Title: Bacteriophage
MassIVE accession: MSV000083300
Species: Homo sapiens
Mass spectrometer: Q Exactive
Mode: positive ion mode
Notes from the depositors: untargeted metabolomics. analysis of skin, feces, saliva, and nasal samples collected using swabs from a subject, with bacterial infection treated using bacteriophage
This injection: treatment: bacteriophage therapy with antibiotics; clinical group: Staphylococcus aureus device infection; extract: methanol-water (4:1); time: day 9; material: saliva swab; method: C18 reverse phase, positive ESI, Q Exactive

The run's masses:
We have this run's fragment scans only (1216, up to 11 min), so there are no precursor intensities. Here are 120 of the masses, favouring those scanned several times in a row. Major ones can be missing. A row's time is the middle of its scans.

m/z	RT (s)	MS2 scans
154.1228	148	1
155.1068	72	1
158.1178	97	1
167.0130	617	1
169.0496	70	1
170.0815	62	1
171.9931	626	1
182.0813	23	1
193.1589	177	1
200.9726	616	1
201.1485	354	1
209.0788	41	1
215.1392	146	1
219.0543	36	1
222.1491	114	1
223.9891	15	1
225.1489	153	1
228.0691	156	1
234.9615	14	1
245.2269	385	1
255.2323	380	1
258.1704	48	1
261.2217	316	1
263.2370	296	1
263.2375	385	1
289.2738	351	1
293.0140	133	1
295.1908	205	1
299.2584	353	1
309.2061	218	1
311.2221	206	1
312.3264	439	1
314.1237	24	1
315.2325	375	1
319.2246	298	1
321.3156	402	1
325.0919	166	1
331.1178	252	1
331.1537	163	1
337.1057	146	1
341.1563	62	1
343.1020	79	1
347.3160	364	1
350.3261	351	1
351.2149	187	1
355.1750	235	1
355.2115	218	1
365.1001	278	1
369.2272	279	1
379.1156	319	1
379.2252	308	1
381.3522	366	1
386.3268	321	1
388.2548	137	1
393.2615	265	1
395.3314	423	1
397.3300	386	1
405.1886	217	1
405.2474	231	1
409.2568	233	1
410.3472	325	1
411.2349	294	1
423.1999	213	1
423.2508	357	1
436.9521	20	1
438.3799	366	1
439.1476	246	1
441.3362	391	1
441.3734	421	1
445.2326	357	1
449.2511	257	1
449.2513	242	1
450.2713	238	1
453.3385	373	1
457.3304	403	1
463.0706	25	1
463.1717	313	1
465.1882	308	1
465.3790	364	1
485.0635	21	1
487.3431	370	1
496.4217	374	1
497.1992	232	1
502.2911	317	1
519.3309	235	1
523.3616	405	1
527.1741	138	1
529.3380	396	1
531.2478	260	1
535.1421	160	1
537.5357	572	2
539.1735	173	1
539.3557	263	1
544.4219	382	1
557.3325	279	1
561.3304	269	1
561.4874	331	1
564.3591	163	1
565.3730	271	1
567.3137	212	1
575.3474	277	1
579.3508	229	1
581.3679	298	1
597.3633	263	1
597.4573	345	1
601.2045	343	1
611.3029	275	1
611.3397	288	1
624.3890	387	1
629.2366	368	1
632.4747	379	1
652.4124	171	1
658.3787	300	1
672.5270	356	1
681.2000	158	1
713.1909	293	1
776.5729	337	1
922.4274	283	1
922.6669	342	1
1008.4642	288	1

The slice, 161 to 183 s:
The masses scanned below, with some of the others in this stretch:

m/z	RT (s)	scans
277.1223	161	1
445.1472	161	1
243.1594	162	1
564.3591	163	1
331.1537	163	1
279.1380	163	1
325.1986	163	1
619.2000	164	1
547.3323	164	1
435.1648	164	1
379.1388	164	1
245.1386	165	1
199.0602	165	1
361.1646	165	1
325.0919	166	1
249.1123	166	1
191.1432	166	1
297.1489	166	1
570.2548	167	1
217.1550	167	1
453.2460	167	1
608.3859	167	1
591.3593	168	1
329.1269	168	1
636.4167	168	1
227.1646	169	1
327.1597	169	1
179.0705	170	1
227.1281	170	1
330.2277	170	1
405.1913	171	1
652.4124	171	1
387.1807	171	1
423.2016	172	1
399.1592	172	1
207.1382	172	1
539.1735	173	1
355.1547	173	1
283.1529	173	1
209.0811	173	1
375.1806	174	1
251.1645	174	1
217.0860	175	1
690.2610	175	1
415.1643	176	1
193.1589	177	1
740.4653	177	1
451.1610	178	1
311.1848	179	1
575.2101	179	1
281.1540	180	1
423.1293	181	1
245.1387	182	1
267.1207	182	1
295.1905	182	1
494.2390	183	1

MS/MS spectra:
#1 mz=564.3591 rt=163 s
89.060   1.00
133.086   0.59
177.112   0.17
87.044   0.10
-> Level 2: dodecaethylene glycol | C24H50O13 | [M+NH4]+ | OCCOCCOCCOCCOCCOCCOCCOCCOCCOCCOCCOCCO.
Annotated peaks: 177.112 C8H17O4+ from *CCOCCOCCOCCO; 133.086 C6H13O3+ from *CCOCCOCCO; 89.060 C4H9O2+ from *CCOCCO; 87.044 C4H7O2+

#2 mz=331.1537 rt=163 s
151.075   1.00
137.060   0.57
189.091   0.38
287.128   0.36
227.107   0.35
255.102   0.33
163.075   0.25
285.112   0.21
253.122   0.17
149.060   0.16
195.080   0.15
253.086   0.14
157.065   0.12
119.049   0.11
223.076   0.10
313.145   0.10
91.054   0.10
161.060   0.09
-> The ion is C19H23O5+. (p = 1.00).
Annotated peaks: 313.145 C19H21O4+ (H2O lost); 287.128 C17H19O4+ (C2H4O lost); 285.112 C17H17O4+ (C2H6O lost); 255.102 C16H15O3+ (C3H8O2 lost); 253.122 C17H17O2+ (C2H6O3 lost); 253.086 C16H13O3+; 227.107 C15H15O2+; 195.080 C14H11O+; 189.091 C12H13O2+; 163.075 C10H11O2+; 161.060 C10H9O2+; 157.065 C11H9O+; 151.075 C9H11O2+; 149.060 C9H9O2+; 137.060 C8H9O2+; 119.049 C8H7O+; 91.054 C7H7+

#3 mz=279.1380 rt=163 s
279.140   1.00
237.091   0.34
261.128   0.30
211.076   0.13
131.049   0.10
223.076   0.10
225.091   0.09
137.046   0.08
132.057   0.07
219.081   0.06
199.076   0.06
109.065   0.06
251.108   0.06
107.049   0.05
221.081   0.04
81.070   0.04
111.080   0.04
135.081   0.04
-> The ion is C19H19O2+. (p = 1.00).
Annotated peaks: 279.140 C19H19O2+ precursor; 261.128 C19H17O+ (H2O lost); 237.091 C16H13O2+ (C3H6 lost); 225.091 C15H13O2+ (C4H6 lost); 223.076 C15H11O2+ (C4H8 lost); 219.081 C16H11O+ (C3H8O lost); 211.076 C14H11O2+ (C5H8 lost); 199.076 C13H11O2+ (C6H8 lost); 135.081 C9H11O+; 132.057 C9H8O+•; 131.049 C9H7O+; 111.080 C7H11O+; 109.065 C7H9O+; 107.049 C7H7O+; 81.070 C6H9+

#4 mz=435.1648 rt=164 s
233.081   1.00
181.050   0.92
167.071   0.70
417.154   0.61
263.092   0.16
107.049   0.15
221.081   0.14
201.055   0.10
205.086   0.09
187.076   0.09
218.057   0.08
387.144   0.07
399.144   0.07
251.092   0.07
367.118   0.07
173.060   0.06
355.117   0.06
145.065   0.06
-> Likely formula C22H26O9 ([M+H]+, ion C22H27O9+). (p = 1.00).
Annotated peaks: 417.154 C22H25O8+ (H2O lost); 399.144 C22H23O7+ (2 H2O lost); 387.144 C21H23O7+ (CH4O2 lost); 367.118 C21H19O6+; 355.117 C20H19O6+; 263.092 C14H15O5+; 251.092 C13H15O5+; 233.081 C13H13O4+; 221.081 C12H13O4+; 205.086 C12H13O3+; 201.055 C12H9O3+; 187.076 C12H11O2+; 181.050 C9H9O4+; 173.060 C11H9O2+; 167.071 C9H11O3+; 145.065 C10H9O+; 107.049 C7H7O+
Candidates for C22H26O9 [M+H]+, with the chance of each: Ciwujiatone, COc1cc(C(=O)C2COC(c3cc(OC)c(O)c(OC)c3)C2CO)cc(OC)c1O (0.45); COc1cc(C2OCC3C2COC3(O)c2cc(OC)c(O)c(OC)c2)cc(OC)c1O (in silico) (0.03); other (0.52)

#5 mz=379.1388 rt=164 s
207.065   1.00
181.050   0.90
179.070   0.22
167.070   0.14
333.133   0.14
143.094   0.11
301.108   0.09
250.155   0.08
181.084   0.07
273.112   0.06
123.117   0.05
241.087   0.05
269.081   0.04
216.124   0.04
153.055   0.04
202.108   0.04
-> Likely formula C19H22O8 ([M+H]+, ion C19H23O8+). (p = 0.95).
Annotated peaks: 333.133 C18H21O6+ (CH2O2 lost); 301.108 C17H17O5+ (C2H6O3 lost); 273.112 C16H17O4+; 269.081 C16H13O4+; 241.087 C15H13O3+; 207.065 C11H11O4+; 181.050 C9H9O4+; 179.070 C10H11O3+; 167.070 C9H11O3+; 153.055 C8H9O3+; 123.117 C9H15+
Candidates for C19H22O8 [M+H]+, with the chance of each: COc1cc(C(=O)C(CO)c2cc(OC)c(O)c(OC)c2)cc(OC)c1O (0.09); COc1cc(C(=O)C(CO)Oc2c(OC)cccc2OC)cc(OC)c1O (0.07); other (0.84)

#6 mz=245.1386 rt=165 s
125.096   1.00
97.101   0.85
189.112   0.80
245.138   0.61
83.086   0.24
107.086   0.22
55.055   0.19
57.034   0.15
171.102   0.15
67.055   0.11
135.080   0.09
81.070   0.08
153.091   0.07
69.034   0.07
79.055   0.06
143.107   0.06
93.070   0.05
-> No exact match. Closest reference: Diethyl 2-methyl-3-oxosuccinate, CCOC(=O)C(=O)C(C)C(=O)OCC ([M+H]+ 203.0914), shifted by +42.0470 (+C3H6). Likely C12H20O5, observed as [M+H]+. The formula is firmer than the structure.
Annotated peaks: 245.138 C12H21O5+ precursor; 189.112 C9H17O4+ (C3H4O lost); 171.102 C9H15O3+ (C3H6O2 lost); 153.091 C9H13O2+ (C3H8O3 lost); 135.080 C9H11O+; 125.096 C8H13O+; 107.086 C8H11+; 97.101 C7H13+; 93.070 C7H9+; 83.086 C6H11+; 81.070 C6H9+; 79.055 C6H7+; 69.034 C4H5O+; 67.055 C5H7+; 57.034 C3H5O+; 55.055 C4H7+

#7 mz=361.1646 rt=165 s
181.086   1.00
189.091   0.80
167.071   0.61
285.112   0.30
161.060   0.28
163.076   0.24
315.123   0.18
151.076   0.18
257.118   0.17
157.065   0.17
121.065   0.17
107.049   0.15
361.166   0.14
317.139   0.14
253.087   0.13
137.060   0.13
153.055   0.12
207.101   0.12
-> The ion is C20H25O6+. (p = 1.00).
Annotated peaks: 361.166 C20H25O6+ precursor; 317.139 C18H21O5+ (C2H4O lost); 315.123 C18H19O5+ (C2H6O lost); 285.112 C17H17O4+ (C3H8O2 lost); 257.118 C16H17O3+; 207.101 C12H15O3+; 189.091 C12H13O2+; 181.086 C10H13O3+; 167.071 C9H11O3+; 163.076 C10H11O2+; 161.060 C10H9O2+; 157.065 C11H9O+; 153.055 C8H9O3+; 151.076 C9H11O2+; 137.060 C8H9O2+; 121.065 C8H9O+; 107.049 C7H7O+

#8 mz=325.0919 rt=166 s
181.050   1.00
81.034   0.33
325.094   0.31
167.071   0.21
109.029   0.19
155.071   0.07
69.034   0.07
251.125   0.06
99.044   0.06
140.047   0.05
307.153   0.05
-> The ion is C15H17O8+. (p = 0.98).
Annotated peaks: 325.094 C15H17O8+ precursor; 181.050 C9H9O4+; 167.071 C9H11O3+; 155.071 C8H11O3+; 109.029 C6H5O2+; 99.044 C5H7O2+; 81.034 C5H5O+; 69.034 C4H5O+
Candidates for C15H20O10 [M+H-2H2O]+, with the chance of each: COc1cc(C(=O)OCC2OC(O)C(O)C(O)C2O)cc(OC)c1O (0.28); other (0.72)

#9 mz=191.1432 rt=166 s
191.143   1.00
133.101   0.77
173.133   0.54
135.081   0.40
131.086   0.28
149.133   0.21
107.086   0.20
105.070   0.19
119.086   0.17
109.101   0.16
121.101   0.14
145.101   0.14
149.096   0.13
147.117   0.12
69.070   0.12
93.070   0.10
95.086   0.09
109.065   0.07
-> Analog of b-Caryophyllene oxide (C=C1CCC2OC2(C)CCC2C1CC2(C)C); mass difference -30.0470, -C2H6. That gives C13H18O ([M+H]+). The scaffold is a hypothesis.
Annotated peaks: 191.143 C13H19O+ precursor; 173.133 C13H17+ (H2O lost); 149.133 C11H17+ (C2H2O lost); 149.096 C10H13O+ (C3H6 lost); 147.117 C11H15+ (C2H4O lost); 145.101 C11H13+ (C2H6O lost); 135.081 C9H11O+ (C4H8 lost); 133.101 C10H13+ (C3H6O lost); 131.086 C10H11+ (C3H8O lost); 121.101 C9H13+ (C4H6O lost); 119.086 C9H11+ (C4H8O lost); 109.101 C8H13+ (C5H6O lost); 109.065 C7H9O+ (C6H10 lost); 107.086 C8H11+ (C5H8O lost); 105.070 C8H9+ (C5H10O lost); 95.086 C7H11+ (C6H8O lost); 93.070 C7H9+ (C6H10O lost); 69.070 C5H9+

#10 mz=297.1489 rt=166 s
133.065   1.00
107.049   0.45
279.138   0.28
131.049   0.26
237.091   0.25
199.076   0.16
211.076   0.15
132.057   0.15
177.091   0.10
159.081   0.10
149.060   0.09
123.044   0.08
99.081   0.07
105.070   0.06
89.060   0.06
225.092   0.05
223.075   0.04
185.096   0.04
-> The ion is C19H21O3+. (p = 1.00).
Annotated peaks: 279.138 C19H19O2+ (H2O lost); 237.091 C16H13O2+ (C3H8O lost); 225.092 C15H13O2+ (C4H8O lost); 223.075 C15H11O2+ (C4H10O lost); 211.076 C14H11O2+ (C5H10O lost); 199.076 C13H11O2+ (C6H10O lost); 185.096 C13H13O+; 177.091 C11H13O2+; 159.081 C11H11O+; 149.060 C9H9O2+; 133.065 C9H9O+; 132.057 C9H8O+•; 131.049 C9H7O+; 123.044 C7H7O2+; 107.049 C7H7O+; 105.070 C8H9+; 99.081 C6H11O+

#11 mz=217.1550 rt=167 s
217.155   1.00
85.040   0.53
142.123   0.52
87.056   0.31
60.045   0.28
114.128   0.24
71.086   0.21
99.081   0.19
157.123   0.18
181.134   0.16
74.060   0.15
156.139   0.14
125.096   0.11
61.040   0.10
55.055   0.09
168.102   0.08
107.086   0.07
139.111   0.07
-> Level 3: related to the [M+NH4]+ ion of prima-1, O=C1C2CCN(CC2)C1(CO)CO, with +CH2 (+14.0157 Da). So [M+NH4]+ of C10H17NO3. The scaffold is a hypothesis.
Annotated peaks: 217.155 C10H21N2O3+ precursor; 168.102 C9H14NO2+; 157.123 C9H17O2+ (CH4N2O lost); 156.139 C9H18NO+ (CH3NO2 lost); 142.123 C8H16NO+ (C2H5NO2 lost); 139.111 C9H15O+ (CH6N2O2 lost); 125.096 C8H13O+ (C2H8N2O2 lost); 114.128 C7H16N+; 107.086 C8H11+; 99.081 C6H11O+; 87.056 C3H7N2O+; 85.040 C3H5N2O+; 74.060 C3H8NO+; 71.086 C5H11+; 60.045 C2H6NO+; 55.055 C4H7+

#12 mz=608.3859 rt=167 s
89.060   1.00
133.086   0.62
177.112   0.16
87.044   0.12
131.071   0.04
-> [M+NH4]+ of C26H54O14. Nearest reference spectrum HO-PEG13-OH, OCCOCCOCCOCCOCCOCCOCCOCCOCCOCCOCCOCCOCCO; the fit is partial, so an isomer is as likely.
Annotated peaks: 177.112 C8H17O4+; 133.086 C6H13O3+; 89.060 C4H9O2+; 87.044 C4H7O2+

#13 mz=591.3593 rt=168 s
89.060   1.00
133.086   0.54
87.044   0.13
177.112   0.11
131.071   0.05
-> Elutes with scan 12, and the two masses fit one molecule, C26H54O14, as [M+NH4]+ there and [M+H]+ here. Level 2: HO-PEG13-OH | C26H54O14 | [M+H]+ | OCCOCCOCCOCCOCCOCCOCCOCCOCCOCCOCCOCCOCCO.
Annotated peaks: 177.112 C8H17O4+ from *CCOCCOCCOCCO; 133.086 C6H13O3+ from *CCOCCOCCO; 131.071 C6H11O3+; 89.060 C4H9O2+ from *CCOCCO; 87.044 C4H7O2+

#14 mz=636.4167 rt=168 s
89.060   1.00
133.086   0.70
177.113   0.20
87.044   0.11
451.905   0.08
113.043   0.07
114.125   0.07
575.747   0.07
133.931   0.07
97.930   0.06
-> Likely formula C28H58O14 ([M+NH4]+, ion C28H62NO14+). (p = 0.91). Likely class: Organooxygen compounds.
Annotated peaks: 177.113 C8H17O4+; 133.086 C6H13O3+; 89.060 C4H9O2+; 87.044 C4H7O2+
Candidates for C28H58O14 [M+NH4]+, with the chance of each: CCOCCOCCOCCOCCOCCOCCOCCOCCOCCOCCOCCOCCOCCO (0.19); OCCOCCOCCOCCOCCOCCOCCCCOCCOCCOCCOCCOCCOCCO (in silico) (0.13); other (0.68)

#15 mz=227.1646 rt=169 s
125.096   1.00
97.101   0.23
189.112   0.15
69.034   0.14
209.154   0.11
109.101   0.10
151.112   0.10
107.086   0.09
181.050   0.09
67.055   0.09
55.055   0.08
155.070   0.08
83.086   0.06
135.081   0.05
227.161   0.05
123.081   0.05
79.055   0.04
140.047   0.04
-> Likely formula C13H22O3 ([M+H]+, ion C13H23O3+). (p = 0.77).
Annotated peaks: 209.154 C13H21O2+ (H2O lost); 155.070 C8H11O3+ (C5H12 lost); 151.112 C10H15O+ (C3H8O2 lost); 125.096 C8H13O+; 123.081 C8H11O+; 109.101 C8H13+; 107.086 C8H11+; 97.101 C7H13+; 83.086 C6H11+; 79.055 C6H7+; 69.034 C4H5O+; 67.055 C5H7+; 55.055 C4H7+

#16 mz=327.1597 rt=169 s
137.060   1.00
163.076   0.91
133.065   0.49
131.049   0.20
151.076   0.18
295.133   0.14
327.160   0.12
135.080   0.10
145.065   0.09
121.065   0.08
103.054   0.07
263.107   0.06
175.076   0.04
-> The ion is C20H23O4+. (p = 1.00).
Annotated peaks: 327.160 C20H23O4+ precursor; 295.133 C19H19O3+ (CH4O lost); 263.107 C18H15O2+; 175.076 C11H11O2+; 163.076 C10H11O2+; 151.076 C9H11O2+; 145.065 C10H9O+; 137.060 C8H9O2+; 135.080 C9H11O+; 133.065 C9H9O+; 131.049 C9H7O+; 121.065 C8H9O+; 103.054 C8H7+

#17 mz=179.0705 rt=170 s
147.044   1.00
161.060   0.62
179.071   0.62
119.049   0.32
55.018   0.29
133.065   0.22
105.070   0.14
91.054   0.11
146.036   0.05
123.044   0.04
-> [M+H]+ of Coniferyl aldehyde (C10H10O3); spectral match. c1cc(C=CC=O)cc(OC)c1O.
Annotated peaks: 179.071 C10H11O3+ precursor; 161.060 C10H9O2+ (H2O lost); 147.044 C9H7O2+ coumaroyl acylium; 133.065 C9H9O+ (CH2O2 lost); 123.044 C7H7O2+ from *c1ccc(O)c(OC)c1; 119.049 C8H7O+ (C2H4O2 lost); 105.070 C8H9+ (C2H2O3 lost); 91.054 C7H7+ benzyl/tropylium; 55.018 C3H3O+

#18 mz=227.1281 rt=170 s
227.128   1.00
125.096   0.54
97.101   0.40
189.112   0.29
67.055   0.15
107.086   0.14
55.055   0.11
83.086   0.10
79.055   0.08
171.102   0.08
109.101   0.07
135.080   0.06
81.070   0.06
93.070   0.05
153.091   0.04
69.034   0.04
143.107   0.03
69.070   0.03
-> The ion is C12H19O4+. Possibly formed in the source. (p = 1.00).
Annotated peaks: 227.128 C12H19O4+ precursor; 189.112 C9H17O4+ (C3H2 lost); 171.102 C9H15O3+ (C3H4O lost); 153.091 C9H13O2+ (C3H6O2 lost); 143.107 C8H15O2+ (C4H4O2 lost); 135.080 C9H11O+ (C3H8O3 lost); 125.096 C8H13O+; 109.101 C8H13+; 107.086 C8H11+; 97.101 C7H13+; 93.070 C7H9+; 83.086 C6H11+; 81.070 C6H9+; 79.055 C6H7+; 69.070 C5H9+; 69.034 C4H5O+; 67.055 C5H7+; 55.055 C4H7+

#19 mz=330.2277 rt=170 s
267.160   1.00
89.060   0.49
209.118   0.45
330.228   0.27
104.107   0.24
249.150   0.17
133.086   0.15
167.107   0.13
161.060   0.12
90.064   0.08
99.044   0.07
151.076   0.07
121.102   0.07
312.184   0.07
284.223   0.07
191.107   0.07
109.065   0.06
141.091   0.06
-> The ion is C17H32NO5+. (p = 1.00).
Annotated peaks: 330.228 C17H32NO5+ precursor; 284.223 C16H30NO3+ (CH2O2 lost); 267.160 C15H23O4+; 249.150 C15H21O3+; 167.107 C10H15O2+; 161.060 C10H9O2+; 151.076 C9H11O2+; 141.091 C8H13O2+; 121.102 C9H13+; 109.065 C7H9O+; 104.107 C5H14NO+; 99.044 C5H7O2+

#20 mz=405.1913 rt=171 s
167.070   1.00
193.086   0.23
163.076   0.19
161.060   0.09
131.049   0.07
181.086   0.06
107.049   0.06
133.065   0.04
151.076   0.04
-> The ion is C22H29O7+. (p = 1.00).
Annotated peaks: 193.086 C11H13O3+; 181.086 C10H13O3+; 167.070 C9H11O3+; 163.076 C10H11O2+; 161.060 C10H9O2+; 151.076 C9H11O2+; 133.065 C9H9O+; 131.049 C9H7O+; 107.049 C7H7O+

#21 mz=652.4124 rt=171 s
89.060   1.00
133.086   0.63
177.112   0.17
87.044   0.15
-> [M+NH4]+ of C28H58O15. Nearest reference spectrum HO-PEG14-OH, OCCOCCOCCOCCOCCOCCOCCOCCOCCOCCOCCOCCOCCOCCO; the fit is partial, so an isomer is as likely.
Annotated peaks: 177.112 C8H17O4+; 133.086 C6H13O3+; 89.060 C4H9O2+; 87.044 C4H7O2+

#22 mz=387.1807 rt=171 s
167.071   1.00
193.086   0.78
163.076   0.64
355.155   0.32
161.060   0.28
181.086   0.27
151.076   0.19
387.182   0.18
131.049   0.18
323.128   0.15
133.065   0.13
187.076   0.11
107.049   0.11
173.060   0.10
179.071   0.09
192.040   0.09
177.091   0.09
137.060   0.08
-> The ion is C22H27O6+. (p = 0.95).
Annotated peaks: 387.182 C22H27O6+ precursor; 355.155 C21H23O5+ (CH4O lost); 323.128 C20H19O4+; 193.086 C11H13O3+; 187.076 C12H11O2+; 181.086 C10H13O3+; 179.071 C10H11O3+; 177.091 C11H13O2+; 173.060 C11H9O2+; 167.071 C9H11O3+; 163.076 C10H11O2+; 161.060 C10H9O2+; 151.076 C9H11O2+; 137.060 C8H9O2+; 133.065 C9H9O+; 131.049 C9H7O+; 107.049 C7H7O+
Candidates for C22H28O7 [M+H-H2O]+, with the chance of each: COCC=Cc1ccc(OC(CO)Cc2cc(OC)c(O)c(OC)c2)c(OC)c1 (in silico) (0.12); COCC=Cc1ccc(OC(COC)C(O)c2ccc(O)c(OC)c2)c(OC)c1 (0.08); other (0.80)

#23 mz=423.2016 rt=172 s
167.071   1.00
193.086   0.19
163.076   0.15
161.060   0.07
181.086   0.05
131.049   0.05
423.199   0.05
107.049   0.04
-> Tentatively 5,5'-Dimethoxysecoisolariciresinol, COc1cc(CC(CO)C(CO)Cc2cc(OC)c(O)c(OC)c2)cc(OC)c1O (C22H30O8, [M+H]+). (p = 0.56). Likely class: Dibenzylbutane lignans.
Annotated peaks: 423.199 C22H31O8+ precursor; 193.086 C11H13O3+; 181.086 C10H13O3+; 167.071 C9H11O3+; 163.076 C10H11O2+; 161.060 C10H9O2+; 131.049 C9H7O+; 107.049 C7H7O+
Candidates for C22H30O8 [M+H]+, with the chance of each: 5,5'-Dimethoxysecoisolariciresinol, COc1cc(CC(CO)C(CO)Cc2cc(OC)c(O)c(OC)c2)cc(OC)c1O (0.56); COc1cc(CC(O)C(O)CC(O)CCc2cc(OC)c(O)c(OC)c2)ccc1O (0.04); other (0.40)

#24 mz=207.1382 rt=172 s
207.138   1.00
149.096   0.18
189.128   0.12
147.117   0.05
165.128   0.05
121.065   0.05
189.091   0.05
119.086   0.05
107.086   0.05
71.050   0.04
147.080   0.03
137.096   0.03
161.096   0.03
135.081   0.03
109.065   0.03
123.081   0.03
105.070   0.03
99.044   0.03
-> The ion is C13H19O2+. (p = 1.00).
Annotated peaks: 207.138 C13H19O2+ precursor; 189.128 C13H17O+ (H2O lost); 165.128 C11H17O+ (C2H2O lost); 161.096 C11H13O+ (C2H6O lost); 149.096 C10H13O+ (C3H6O lost); 147.117 C11H15+ (C2H4O2 lost); 147.080 C10H11O+ (C3H8O lost); 137.096 C9H13O+ (C4H6O lost); 135.081 C9H11O+ (C4H8O lost); 123.081 C8H11O+ (C5H8O lost); 121.065 C8H9O+ (C5H10O lost); 119.086 C9H11+ (C4H8O2 lost); 109.065 C7H9O+ (C6H10O lost); 107.086 C8H11+; 105.070 C8H9+; 99.044 C5H7O2+; 71.050 C4H7O+

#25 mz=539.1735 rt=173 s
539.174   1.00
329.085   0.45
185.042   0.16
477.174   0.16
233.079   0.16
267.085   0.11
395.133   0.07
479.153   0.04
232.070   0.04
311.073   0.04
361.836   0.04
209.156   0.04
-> Likely formula C23H32O13 ([M+Na]+, ion C23H32NaO13+). (p = 1.00).
Annotated peaks: 539.174 C23H32NaO13+ precursor; 479.153 C21H28NaO11+ (C2H4O2 lost); 477.174 C22H30NaO10+ (CH2O3 lost); 329.085 C12H18NaO9+; 311.073 C12H16NaO8+; 267.085 C11H16NaO6+; 233.079 C11H14NaO4+; 185.042 C6H10NaO5+
Candidates for C23H32O13 [M+Na]+, with the chance of each: COc1cc(C=CCO)cc(OC)c1OC1OC(COC(=O)CC(C)(O)CC(=O)O)C(O)C(O)C1O (0.44); COC(=O)CCc1ccc(OC)cc1OC1OC(COC(=O)CC(C)(O)CC(=O)O)C(O)C(O)C1O (0.05); other (0.51)

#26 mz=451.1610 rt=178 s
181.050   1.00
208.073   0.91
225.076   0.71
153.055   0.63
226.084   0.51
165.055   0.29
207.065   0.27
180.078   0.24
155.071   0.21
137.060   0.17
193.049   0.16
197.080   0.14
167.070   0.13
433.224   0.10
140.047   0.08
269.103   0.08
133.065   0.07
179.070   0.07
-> The ion is C22H27O10+. (p = 0.99). Likely class: Organooxygen compounds.
Annotated peaks: 269.103 C13H17O6+; 226.084 C11H14O5+•; 225.076 C11H13O5+; 208.073 C11H12O4+•; 207.065 C11H11O4+; 197.080 C10H13O4+; 193.049 C10H9O4+; 181.050 C9H9O4+; 180.078 C10H12O3+•; 179.070 C10H11O3+; 167.070 C9H11O3+; 165.055 C9H9O3+; 155.071 C8H11O3+; 153.055 C8H9O3+; 137.060 C8H9O2+; 133.065 C9H9O+

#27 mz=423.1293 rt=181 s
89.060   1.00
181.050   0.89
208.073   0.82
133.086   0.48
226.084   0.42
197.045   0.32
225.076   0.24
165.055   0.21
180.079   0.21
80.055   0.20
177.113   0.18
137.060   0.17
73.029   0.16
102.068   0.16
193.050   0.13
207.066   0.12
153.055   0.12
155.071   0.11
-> Likely formula C20H22O10 ([M+H]+, ion C20H23O10+). (p = 0.84).
Annotated peaks: 226.084 C11H14O5+•; 225.076 C11H13O5+; 208.073 C11H12O4+•; 207.066 C11H11O4+; 197.045 C9H9O5+; 193.050 C10H9O4+; 181.050 C9H9O4+; 180.079 C10H12O3+•; 177.113 C8H17O4+; 165.055 C9H9O3+; 155.071 C8H11O3+; 153.055 C8H9O3+; 137.060 C8H9O2+; 133.086 C6H13O3+; 89.060 C4H9O2+; 73.029 C3H5O2+
Candidates for C20H22O10 [M+H]+, with the chance of each: COc1cc(C(=O)C(CO)Oc2c(OC)cc(C(=O)O)cc2OC)cc(OC)c1O (0.44); other (0.56)

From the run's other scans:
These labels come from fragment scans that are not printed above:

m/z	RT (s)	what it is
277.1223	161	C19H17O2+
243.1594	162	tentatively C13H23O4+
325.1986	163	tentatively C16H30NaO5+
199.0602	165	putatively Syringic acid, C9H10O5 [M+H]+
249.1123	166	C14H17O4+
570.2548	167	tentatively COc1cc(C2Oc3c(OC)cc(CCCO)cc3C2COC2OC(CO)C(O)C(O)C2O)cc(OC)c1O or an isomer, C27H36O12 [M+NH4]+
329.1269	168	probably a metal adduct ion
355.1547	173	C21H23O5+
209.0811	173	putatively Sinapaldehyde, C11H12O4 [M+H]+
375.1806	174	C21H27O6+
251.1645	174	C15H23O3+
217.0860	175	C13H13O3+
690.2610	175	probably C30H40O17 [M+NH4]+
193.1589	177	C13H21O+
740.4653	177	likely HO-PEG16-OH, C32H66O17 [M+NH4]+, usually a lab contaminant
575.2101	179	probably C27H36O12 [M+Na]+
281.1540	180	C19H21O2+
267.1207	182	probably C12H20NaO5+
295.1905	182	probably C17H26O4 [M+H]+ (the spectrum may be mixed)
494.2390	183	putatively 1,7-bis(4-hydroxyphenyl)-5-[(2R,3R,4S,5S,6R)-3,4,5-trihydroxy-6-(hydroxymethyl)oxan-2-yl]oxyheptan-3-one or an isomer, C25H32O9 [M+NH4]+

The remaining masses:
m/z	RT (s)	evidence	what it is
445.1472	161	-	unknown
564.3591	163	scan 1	putatively dodecaethylene glycol, C24H50O13 [M+NH4]+, usually a lab contaminant
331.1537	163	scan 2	C19H23O5+
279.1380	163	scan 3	C19H19O2+
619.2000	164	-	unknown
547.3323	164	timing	probably [M+H]+ of the molecule that gives 564.3591 (putatively dodecaethylene glycol), usually a lab contaminant
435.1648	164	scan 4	probably C22H26O9 [M+H]+
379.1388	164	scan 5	probably C19H22O8 [M+H]+
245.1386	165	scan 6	probably C12H20O5 [M+H]+
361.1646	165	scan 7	C20H25O6+
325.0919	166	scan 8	C15H17O8+
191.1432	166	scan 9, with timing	probably [M+H-2H2O]+ of the molecule that gives 227.1646 (C13H22O3)
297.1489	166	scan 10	C19H21O3+
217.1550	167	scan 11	probably C10H17NO3 [M+NH4]+
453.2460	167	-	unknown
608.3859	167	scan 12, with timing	probably [M+NH4]+ of the molecule that gives 591.3593 (putatively HO-PEG13-OH), usually a lab contaminant
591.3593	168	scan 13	putatively HO-PEG13-OH, C26H54O14 [M+H]+, usually a lab contaminant
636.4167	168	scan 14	probably C28H58O14 [M+NH4]+
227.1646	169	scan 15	probably C13H22O3 [M+H]+
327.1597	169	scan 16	C20H23O4+
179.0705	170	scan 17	putatively Coniferyl aldehyde, C10H10O3 [M+H]+
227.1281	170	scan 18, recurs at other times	C12H19O4+ (perhaps background, or a peak's tail)
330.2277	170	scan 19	C17H32NO5+
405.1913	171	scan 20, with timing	probably [M+H-H2O]+ of the molecule that gives 423.2016 (tentatively 5,5'-Dimethoxysecoisolariciresinol)
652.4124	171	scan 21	tentatively HO-PEG14-OH or an isomer, C28H58O15 [M+NH4]+, usually a lab contaminant
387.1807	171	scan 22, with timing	probably [M+H-2H2O]+ of the molecule that gives 423.2016 (tentatively 5,5'-Dimethoxysecoisolariciresinol)
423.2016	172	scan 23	tentatively 5,5'-Dimethoxysecoisolariciresinol, C22H30O8 [M+H]+
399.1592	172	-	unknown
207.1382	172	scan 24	C13H19O2+
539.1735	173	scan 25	probably C23H32O13 [M+Na]+
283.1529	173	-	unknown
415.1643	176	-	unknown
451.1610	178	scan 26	C22H27O10+
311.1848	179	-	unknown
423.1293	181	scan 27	probably C20H22O10 [M+H]+
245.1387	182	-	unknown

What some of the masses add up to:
- At 163 s, 2 masses probably come from one molecule, putatively dodecaethylene glycol (C24H50O13), usually a lab contaminant: 564.3591 [M+NH4]+ and 547.3323 [M+H]+.
- At 168 s, 2 masses probably come from one molecule, putatively HO-PEG13-OH (C26H54O14), usually a lab contaminant: 591.3593 [M+H]+ and 608.3859 [M+NH4]+.
- At 169 s, 2 masses probably come from one molecule, C13H22O3: 227.1646 [M+H]+ and 191.1432 [M+H-2H2O]+.
- At 172 s, 3 masses probably come from one molecule, tentatively 5,5'-Dimethoxysecoisolariciresinol (C22H30O8): 423.2016 [M+H]+, 405.1913 [M+H-H2O]+ and 387.1807 [M+H-2H2O]+.